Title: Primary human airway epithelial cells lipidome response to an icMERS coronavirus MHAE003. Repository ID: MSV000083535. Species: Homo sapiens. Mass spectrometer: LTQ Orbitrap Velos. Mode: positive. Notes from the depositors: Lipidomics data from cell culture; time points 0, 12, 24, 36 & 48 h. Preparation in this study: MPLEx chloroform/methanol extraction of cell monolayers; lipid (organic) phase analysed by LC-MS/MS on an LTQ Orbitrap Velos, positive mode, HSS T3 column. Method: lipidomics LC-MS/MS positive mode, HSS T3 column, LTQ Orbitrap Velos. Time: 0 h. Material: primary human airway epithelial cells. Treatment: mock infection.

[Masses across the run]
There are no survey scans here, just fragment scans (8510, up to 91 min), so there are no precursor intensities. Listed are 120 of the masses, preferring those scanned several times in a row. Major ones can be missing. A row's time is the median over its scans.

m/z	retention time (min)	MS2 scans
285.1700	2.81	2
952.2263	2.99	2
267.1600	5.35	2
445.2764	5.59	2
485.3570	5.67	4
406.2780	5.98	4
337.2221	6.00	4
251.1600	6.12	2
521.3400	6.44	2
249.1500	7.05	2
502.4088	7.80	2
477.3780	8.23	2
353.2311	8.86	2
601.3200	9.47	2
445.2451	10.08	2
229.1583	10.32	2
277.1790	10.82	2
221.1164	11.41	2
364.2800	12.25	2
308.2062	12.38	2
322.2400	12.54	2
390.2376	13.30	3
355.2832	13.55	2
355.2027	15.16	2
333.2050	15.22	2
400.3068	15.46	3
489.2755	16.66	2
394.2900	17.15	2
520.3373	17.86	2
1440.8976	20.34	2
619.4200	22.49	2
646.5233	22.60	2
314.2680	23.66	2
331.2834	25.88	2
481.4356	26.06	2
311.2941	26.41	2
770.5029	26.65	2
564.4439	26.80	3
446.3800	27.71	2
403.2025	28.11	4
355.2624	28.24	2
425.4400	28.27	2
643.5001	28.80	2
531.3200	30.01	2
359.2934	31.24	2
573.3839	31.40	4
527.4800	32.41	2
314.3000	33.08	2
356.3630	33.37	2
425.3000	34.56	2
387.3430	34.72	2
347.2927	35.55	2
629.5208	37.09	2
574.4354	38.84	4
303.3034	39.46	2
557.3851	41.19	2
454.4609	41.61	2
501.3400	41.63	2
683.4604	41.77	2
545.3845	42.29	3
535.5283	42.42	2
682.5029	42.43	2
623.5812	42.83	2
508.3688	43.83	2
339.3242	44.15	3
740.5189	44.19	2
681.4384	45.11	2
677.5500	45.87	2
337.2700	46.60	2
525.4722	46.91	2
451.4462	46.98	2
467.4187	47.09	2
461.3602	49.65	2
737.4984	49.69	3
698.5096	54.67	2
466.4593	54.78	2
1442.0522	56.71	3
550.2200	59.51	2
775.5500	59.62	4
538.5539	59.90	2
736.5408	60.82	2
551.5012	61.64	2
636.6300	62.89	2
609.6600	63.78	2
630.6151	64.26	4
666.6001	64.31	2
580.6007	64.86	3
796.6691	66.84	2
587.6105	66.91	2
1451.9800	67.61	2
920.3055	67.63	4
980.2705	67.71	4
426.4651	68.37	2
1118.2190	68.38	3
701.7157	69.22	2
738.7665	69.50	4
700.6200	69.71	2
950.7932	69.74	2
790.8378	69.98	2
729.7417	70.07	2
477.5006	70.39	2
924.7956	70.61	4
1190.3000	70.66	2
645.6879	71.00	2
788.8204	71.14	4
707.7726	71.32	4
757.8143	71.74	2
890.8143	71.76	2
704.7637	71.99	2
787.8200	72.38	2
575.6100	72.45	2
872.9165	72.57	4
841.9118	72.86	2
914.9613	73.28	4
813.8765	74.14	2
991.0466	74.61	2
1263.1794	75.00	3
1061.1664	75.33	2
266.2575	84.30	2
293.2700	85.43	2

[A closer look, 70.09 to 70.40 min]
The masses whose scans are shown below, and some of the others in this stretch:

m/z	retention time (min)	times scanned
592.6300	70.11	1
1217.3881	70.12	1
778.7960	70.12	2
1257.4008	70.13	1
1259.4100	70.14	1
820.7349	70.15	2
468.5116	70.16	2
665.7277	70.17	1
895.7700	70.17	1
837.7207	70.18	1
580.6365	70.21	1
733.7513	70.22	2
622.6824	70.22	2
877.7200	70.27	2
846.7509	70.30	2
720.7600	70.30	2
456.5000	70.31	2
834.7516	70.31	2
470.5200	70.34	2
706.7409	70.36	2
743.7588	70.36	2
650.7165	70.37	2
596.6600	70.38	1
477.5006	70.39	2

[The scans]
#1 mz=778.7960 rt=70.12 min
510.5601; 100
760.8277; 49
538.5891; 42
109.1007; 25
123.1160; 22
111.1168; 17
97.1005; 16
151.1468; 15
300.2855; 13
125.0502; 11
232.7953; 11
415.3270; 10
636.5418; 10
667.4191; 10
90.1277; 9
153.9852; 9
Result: Tentative composition C51H104NO3+.
Annotated peaks:
- m/z 97.1005 C7H13+
- m/z 109.1007 C8H13+
- m/z 111.1168 C8H15+
- m/z 123.1160 C9H15+
- m/z 151.1468 C11H19+
- m/z 510.5601 C34H72NO+
- m/z 538.5891 C36H76NO+

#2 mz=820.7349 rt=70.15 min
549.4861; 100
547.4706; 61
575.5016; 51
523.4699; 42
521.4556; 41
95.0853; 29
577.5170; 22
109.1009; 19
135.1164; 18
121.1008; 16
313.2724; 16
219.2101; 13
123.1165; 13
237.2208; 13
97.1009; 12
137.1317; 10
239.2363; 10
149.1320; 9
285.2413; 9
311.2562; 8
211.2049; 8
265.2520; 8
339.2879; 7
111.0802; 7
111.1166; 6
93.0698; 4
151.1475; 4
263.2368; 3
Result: [M+NH4]+ of TG 48:2, C51H94O6 (rule-based lipid annotation). Sum composition; the individual chains are not resolved.
Annotated peaks:
- m/z 95.0853 C7H11+
- m/z 97.1009 C7H13+
- m/z 109.1009 C8H13+
- m/z 111.0802 C7H11O+
- m/z 111.1166 C8H15+
- m/z 121.1008 C9H13+
- m/z 123.1165 C9H15+
- m/z 135.1164 C10H15+
- m/z 137.1317 C10H17+
- m/z 149.1320 C11H17+
- m/z 211.2049 C14H27O+
- m/z 219.2101 C16H27+
- m/z 237.2208 C16H29O+
- m/z 239.2363 C16H31O+
- m/z 265.2520 C18H33O+
- m/z 285.2413 C17H33O3+
- m/z 311.2562 C19H35O3+
- m/z 313.2724 C19H37O3+
- m/z 339.2879 C21H39O3+
- m/z 521.4556 C33H61O4+
- m/z 523.4699 C33H63O4+
- m/z 547.4706 C35H63O4+
- m/z 549.4861 C35H65O4+
- m/z 575.5016 C37H67O4+
- m/z 577.5170 C37H69O4+

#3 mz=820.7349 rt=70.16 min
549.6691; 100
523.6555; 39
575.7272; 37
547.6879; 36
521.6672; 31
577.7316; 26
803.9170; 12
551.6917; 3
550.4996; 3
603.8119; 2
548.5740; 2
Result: Ion formula C51H98NO6+; adduct and structure open. A better scan would help confirm this.

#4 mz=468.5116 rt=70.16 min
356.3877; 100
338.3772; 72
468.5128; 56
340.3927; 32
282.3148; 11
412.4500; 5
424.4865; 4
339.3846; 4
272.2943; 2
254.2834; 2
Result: Tentative composition C31H66NO+.
Annotated peaks:
- m/z 282.3148 C19H40N+
- m/z 338.3772 C23H48N+
- m/z 340.3927 C23H50N+
- m/z 356.3877 C23H50NO+
- m/z 412.4500 C27H58NO+ loss of C4H8
- m/z 468.5128 precursor

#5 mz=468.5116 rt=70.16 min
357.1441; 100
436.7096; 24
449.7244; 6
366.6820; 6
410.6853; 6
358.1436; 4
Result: Ion formula C31H66NO+; adduct and structure open. A better scan would help confirm this.

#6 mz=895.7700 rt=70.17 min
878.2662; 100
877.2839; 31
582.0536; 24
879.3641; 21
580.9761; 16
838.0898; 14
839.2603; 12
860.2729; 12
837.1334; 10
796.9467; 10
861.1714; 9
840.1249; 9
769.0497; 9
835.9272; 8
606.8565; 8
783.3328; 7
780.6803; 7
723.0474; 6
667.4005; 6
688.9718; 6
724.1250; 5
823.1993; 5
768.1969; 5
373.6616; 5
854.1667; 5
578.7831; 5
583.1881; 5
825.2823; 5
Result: Tentative composition C56H104NaO6+. This ion alone may not settle the call.

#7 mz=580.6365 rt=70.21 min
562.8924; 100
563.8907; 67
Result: Tentative composition C39H82NO+.

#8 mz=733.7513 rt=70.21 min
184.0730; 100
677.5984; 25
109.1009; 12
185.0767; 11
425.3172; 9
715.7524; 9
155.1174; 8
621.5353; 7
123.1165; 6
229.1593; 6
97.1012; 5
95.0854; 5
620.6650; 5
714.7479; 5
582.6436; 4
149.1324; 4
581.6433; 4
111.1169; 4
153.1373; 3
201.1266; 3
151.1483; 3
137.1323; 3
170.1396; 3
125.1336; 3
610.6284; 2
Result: Small ions: 123.1165 C9H15+, 109.1009 C8H13+, 97.1012 C7H13+.

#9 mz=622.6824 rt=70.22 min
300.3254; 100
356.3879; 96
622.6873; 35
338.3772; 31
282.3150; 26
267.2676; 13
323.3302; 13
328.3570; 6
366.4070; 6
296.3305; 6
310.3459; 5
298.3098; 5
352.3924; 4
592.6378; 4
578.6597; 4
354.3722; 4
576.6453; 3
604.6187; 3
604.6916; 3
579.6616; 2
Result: Reads as inorganic or metal-containing ion. A better scan would help confirm this.

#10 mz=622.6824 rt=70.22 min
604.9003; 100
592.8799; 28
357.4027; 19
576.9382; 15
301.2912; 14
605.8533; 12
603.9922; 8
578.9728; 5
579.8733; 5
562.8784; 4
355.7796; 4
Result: Reads as inorganic or metal-containing ion. A better scan would help confirm this.

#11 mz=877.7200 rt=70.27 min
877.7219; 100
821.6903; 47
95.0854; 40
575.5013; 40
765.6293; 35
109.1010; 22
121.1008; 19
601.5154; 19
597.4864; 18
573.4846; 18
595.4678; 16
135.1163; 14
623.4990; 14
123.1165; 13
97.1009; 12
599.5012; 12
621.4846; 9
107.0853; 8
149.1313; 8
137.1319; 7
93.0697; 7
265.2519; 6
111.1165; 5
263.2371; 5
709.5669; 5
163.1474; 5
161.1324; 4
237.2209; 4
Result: Ion formula C55H98NaO6+; adduct and structure open.
Annotated peaks:
- m/z 93.0697 C7H9+
- m/z 95.0854 C7H11+
- m/z 97.1009 C7H13+
- m/z 107.0853 C8H11+
- m/z 109.1010 C8H13+
- m/z 111.1165 C8H15+
- m/z 121.1008 C9H13+
- m/z 123.1165 C9H15+
- m/z 135.1163 C10H15+
- m/z 137.1319 C10H17+
- m/z 149.1313 C11H17+
- m/z 161.1324 C12H17+
- m/z 163.1474 C12H19+
- m/z 237.2209 C16H29O+
- m/z 263.2371 C18H31O+
- m/z 265.2519 C18H33O+
- m/z 621.4846 C39H66NaO4+
- m/z 877.7219 precursor

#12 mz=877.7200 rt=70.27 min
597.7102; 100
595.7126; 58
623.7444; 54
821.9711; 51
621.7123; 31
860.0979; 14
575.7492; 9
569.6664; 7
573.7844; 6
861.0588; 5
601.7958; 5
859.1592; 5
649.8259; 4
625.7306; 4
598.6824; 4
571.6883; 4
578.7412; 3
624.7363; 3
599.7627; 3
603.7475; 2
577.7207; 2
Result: Ion formula C55H98NaO6+; adduct and structure open. A better scan would help confirm this.

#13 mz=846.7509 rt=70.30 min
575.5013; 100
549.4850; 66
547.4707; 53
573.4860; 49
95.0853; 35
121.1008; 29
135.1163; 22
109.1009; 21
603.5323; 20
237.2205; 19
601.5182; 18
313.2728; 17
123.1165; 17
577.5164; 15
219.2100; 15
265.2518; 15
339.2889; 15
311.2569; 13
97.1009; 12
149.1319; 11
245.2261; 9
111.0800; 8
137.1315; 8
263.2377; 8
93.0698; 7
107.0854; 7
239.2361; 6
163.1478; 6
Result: Lipid: TG 50:3 (C53H96O6, [M+NH4]+). Sum composition; the individual chains are not resolved.
Annotated peaks:
- m/z 93.0698 C7H9+
- m/z 95.0853 C7H11+
- m/z 97.1009 C7H13+
- m/z 107.0854 C8H11+
- m/z 109.1009 C8H13+
- m/z 111.0800 C7H11O+
- m/z 121.1008 C9H13+
- m/z 123.1165 C9H15+
- m/z 135.1163 C10H15+
- m/z 137.1315 C10H17+
- m/z 149.1319 C11H17+
- m/z 163.1478 C12H19+
- m/z 219.2100 C16H27+
- m/z 237.2205 C16H29O+
- m/z 239.2361 C16H31O+
- m/z 245.2261 C18H29+
- m/z 263.2377 C18H31O+
- m/z 265.2518 C18H33O+
- m/z 311.2569 C19H35O3+
- m/z 313.2728 C19H37O3+
- m/z 339.2889 C21H39O3+
- m/z 547.4707 C35H63O4+
- m/z 549.4850 C35H65O4+
- m/z 573.4860 C37H65O4+
- m/z 575.5013 C37H67O4+
- m/z 577.5164 C37H69O4+
- m/z 601.5182 C39H69O4+
- m/z 603.5323 C39H71O4+

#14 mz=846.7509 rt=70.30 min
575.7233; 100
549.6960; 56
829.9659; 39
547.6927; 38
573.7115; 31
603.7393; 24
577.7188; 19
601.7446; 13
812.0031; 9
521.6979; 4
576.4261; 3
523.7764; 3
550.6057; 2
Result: Tentative composition C53H100NO6+.

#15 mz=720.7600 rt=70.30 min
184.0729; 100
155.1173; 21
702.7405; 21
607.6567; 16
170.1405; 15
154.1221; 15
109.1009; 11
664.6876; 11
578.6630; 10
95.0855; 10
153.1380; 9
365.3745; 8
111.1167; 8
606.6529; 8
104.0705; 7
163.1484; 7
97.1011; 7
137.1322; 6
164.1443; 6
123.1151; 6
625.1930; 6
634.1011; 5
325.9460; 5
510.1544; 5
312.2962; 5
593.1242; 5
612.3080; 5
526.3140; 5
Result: Small ions: 163.1484 C12H19+, 153.1380 C9H17N2+, 137.1322 C10H17+, 111.1167 C8H15+, 109.1009 C8H13+, 104.0705 C4H10NO2+, 97.1011 C7H13+, 95.0855 C7H11+.

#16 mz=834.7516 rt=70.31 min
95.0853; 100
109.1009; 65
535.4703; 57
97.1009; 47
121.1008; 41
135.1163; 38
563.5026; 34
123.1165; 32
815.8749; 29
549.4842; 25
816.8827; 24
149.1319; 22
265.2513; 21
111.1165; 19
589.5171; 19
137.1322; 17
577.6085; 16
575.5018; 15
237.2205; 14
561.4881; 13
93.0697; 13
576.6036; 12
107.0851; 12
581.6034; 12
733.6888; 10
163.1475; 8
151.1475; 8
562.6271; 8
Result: Lipid: TG 49:2 (C52H96O6, [M+NH4]+).
Annotated peaks:
- m/z 93.0697 C7H9+
- m/z 95.0853 C7H11+
- m/z 97.1009 C7H13+
- m/z 107.0851 C8H11+
- m/z 109.1009 C8H13+
- m/z 111.1165 C8H15+
- m/z 121.1008 C9H13+
- m/z 123.1165 C9H15+
- m/z 135.1163 C10H15+
- m/z 137.1322 C10H17+
- m/z 149.1319 C11H17+
- m/z 151.1475 C11H19+
- m/z 163.1475 C12H19+
- m/z 237.2205 C16H29O+
- m/z 265.2513 C18H33O+
- m/z 535.4703 C34H63O4+
- m/z 549.4842 C35H65O4+
- m/z 561.4881 C36H65O4+
- m/z 562.6271 C39H80N+
- m/z 563.5026 C36H67O4+
- m/z 575.5018 C37H67O4+
- m/z 576.6036 C39H78NO+
- m/z 581.6034 C42H77+
- m/z 589.5171 C38H69O4+
- m/z 733.6888 C51H89O2+

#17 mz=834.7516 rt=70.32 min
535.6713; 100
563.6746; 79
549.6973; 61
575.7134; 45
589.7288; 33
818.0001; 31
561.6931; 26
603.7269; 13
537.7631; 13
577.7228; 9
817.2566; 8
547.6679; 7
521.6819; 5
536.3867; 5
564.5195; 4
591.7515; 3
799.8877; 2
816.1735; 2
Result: Tentative composition C52H100NO6+.

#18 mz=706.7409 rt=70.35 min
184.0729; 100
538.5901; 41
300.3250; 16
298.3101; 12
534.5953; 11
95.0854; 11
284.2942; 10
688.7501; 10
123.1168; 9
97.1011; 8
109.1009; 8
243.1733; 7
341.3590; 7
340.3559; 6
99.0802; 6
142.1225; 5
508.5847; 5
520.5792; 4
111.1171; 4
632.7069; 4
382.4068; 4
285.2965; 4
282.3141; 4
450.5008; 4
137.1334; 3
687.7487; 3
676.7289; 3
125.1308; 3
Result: Small ions: 123.1168 C9H15+, 109.1009 C8H13+, 97.1011 C7H13+, 95.0854 C7H11+.

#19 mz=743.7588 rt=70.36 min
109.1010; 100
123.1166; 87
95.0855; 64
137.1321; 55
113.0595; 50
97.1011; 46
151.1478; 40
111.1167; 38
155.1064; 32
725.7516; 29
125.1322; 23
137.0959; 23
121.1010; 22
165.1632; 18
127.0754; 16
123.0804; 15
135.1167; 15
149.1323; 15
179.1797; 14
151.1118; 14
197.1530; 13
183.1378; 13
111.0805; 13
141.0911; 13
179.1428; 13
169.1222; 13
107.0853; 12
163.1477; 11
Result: C51H99O2+ fits the precursor's mass; [M+H]+ of C51H98O2. Structure not assigned.
Annotated peaks:
- m/z 95.0855 C7H11+
- m/z 97.1011 C7H13+
- m/z 107.0853 C8H11+
- m/z 109.1010 C8H13+
- m/z 111.0805 C7H11O+
- m/z 111.1167 C8H15+
- m/z 113.0595 C6H9O2+
- m/z 121.1010 C9H13+
- m/z 123.0804 C8H11O+
- m/z 123.1166 C9H15+
- m/z 125.1322 C9H17+
- m/z 127.0754 C7H11O2+
- m/z 135.1167 C10H15+
- m/z 137.0959 C9H13O+
- m/z 137.1321 C10H17+
- m/z 141.0911 C8H13O2+
- m/z 149.1323 C11H17+
- m/z 151.1118 C10H15O+
- m/z 151.1478 C11H19+
- m/z 155.1064 C9H15O2+
- m/z 163.1477 C12H19+
- m/z 165.1632 C12H21+
- m/z 169.1222 C10H17O2+
- m/z 179.1428 C12H19O+
- m/z 179.1797 C13H23+
- m/z 183.1378 C11H19O2+
- m/z 197.1530 C12H21O2+
- m/z 725.7516 C51H97O+ loss of H2O

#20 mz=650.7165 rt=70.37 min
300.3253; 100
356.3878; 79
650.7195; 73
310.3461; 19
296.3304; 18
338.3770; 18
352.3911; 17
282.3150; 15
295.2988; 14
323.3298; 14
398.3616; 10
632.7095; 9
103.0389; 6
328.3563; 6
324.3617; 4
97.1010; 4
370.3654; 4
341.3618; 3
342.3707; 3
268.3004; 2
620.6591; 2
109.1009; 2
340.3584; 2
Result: Tentative formulas, best first: C44H92NO+ 0.71. Top candidate: [M+H]+ of C44H91NO. Under C44H92NO+: fragment formulas: 632.7095 C44H90N+, 356.3878 C23H50NO+, 352.3911 C24H50N+, 338.3770 C23H48N+, 328.3563 C21H46NO+, 324.3617 C22H46N+, 323.3298 C22H43O+, 310.3461 C21H44N+, 300.3253 C19H42NO+, 296.3304 C20H42N+, 295.2988 C20H39O+, 282.3150 C19H40N+.

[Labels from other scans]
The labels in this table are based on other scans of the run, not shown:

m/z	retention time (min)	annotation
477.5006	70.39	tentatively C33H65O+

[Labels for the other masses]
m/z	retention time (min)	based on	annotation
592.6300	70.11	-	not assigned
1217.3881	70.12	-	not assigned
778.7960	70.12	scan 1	tentatively C51H104NO3+
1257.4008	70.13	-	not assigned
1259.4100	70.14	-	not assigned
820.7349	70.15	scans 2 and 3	TG 48:2, C51H94O6 [M+NH4]+
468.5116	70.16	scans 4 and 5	tentatively C31H66NO+
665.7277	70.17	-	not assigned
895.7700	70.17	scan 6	tentatively C56H104NaO6+
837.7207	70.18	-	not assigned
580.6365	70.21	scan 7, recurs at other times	tentatively C39H82NO+ (perhaps background, or a peak's tail)
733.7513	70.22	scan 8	not assigned
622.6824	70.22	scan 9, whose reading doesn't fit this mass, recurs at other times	not assigned (perhaps background, or a peak's tail)
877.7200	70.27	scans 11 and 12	C55H98NaO6+
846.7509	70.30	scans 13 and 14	TG 50:3, C53H96O6 [M+NH4]+
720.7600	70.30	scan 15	not assigned
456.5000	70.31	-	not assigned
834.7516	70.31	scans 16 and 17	TG 49:2, C52H96O6 [M+NH4]+
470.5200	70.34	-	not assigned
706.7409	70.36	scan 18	not assigned
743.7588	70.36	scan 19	probably C51H98O2 [M+H]+
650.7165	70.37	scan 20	not assigned
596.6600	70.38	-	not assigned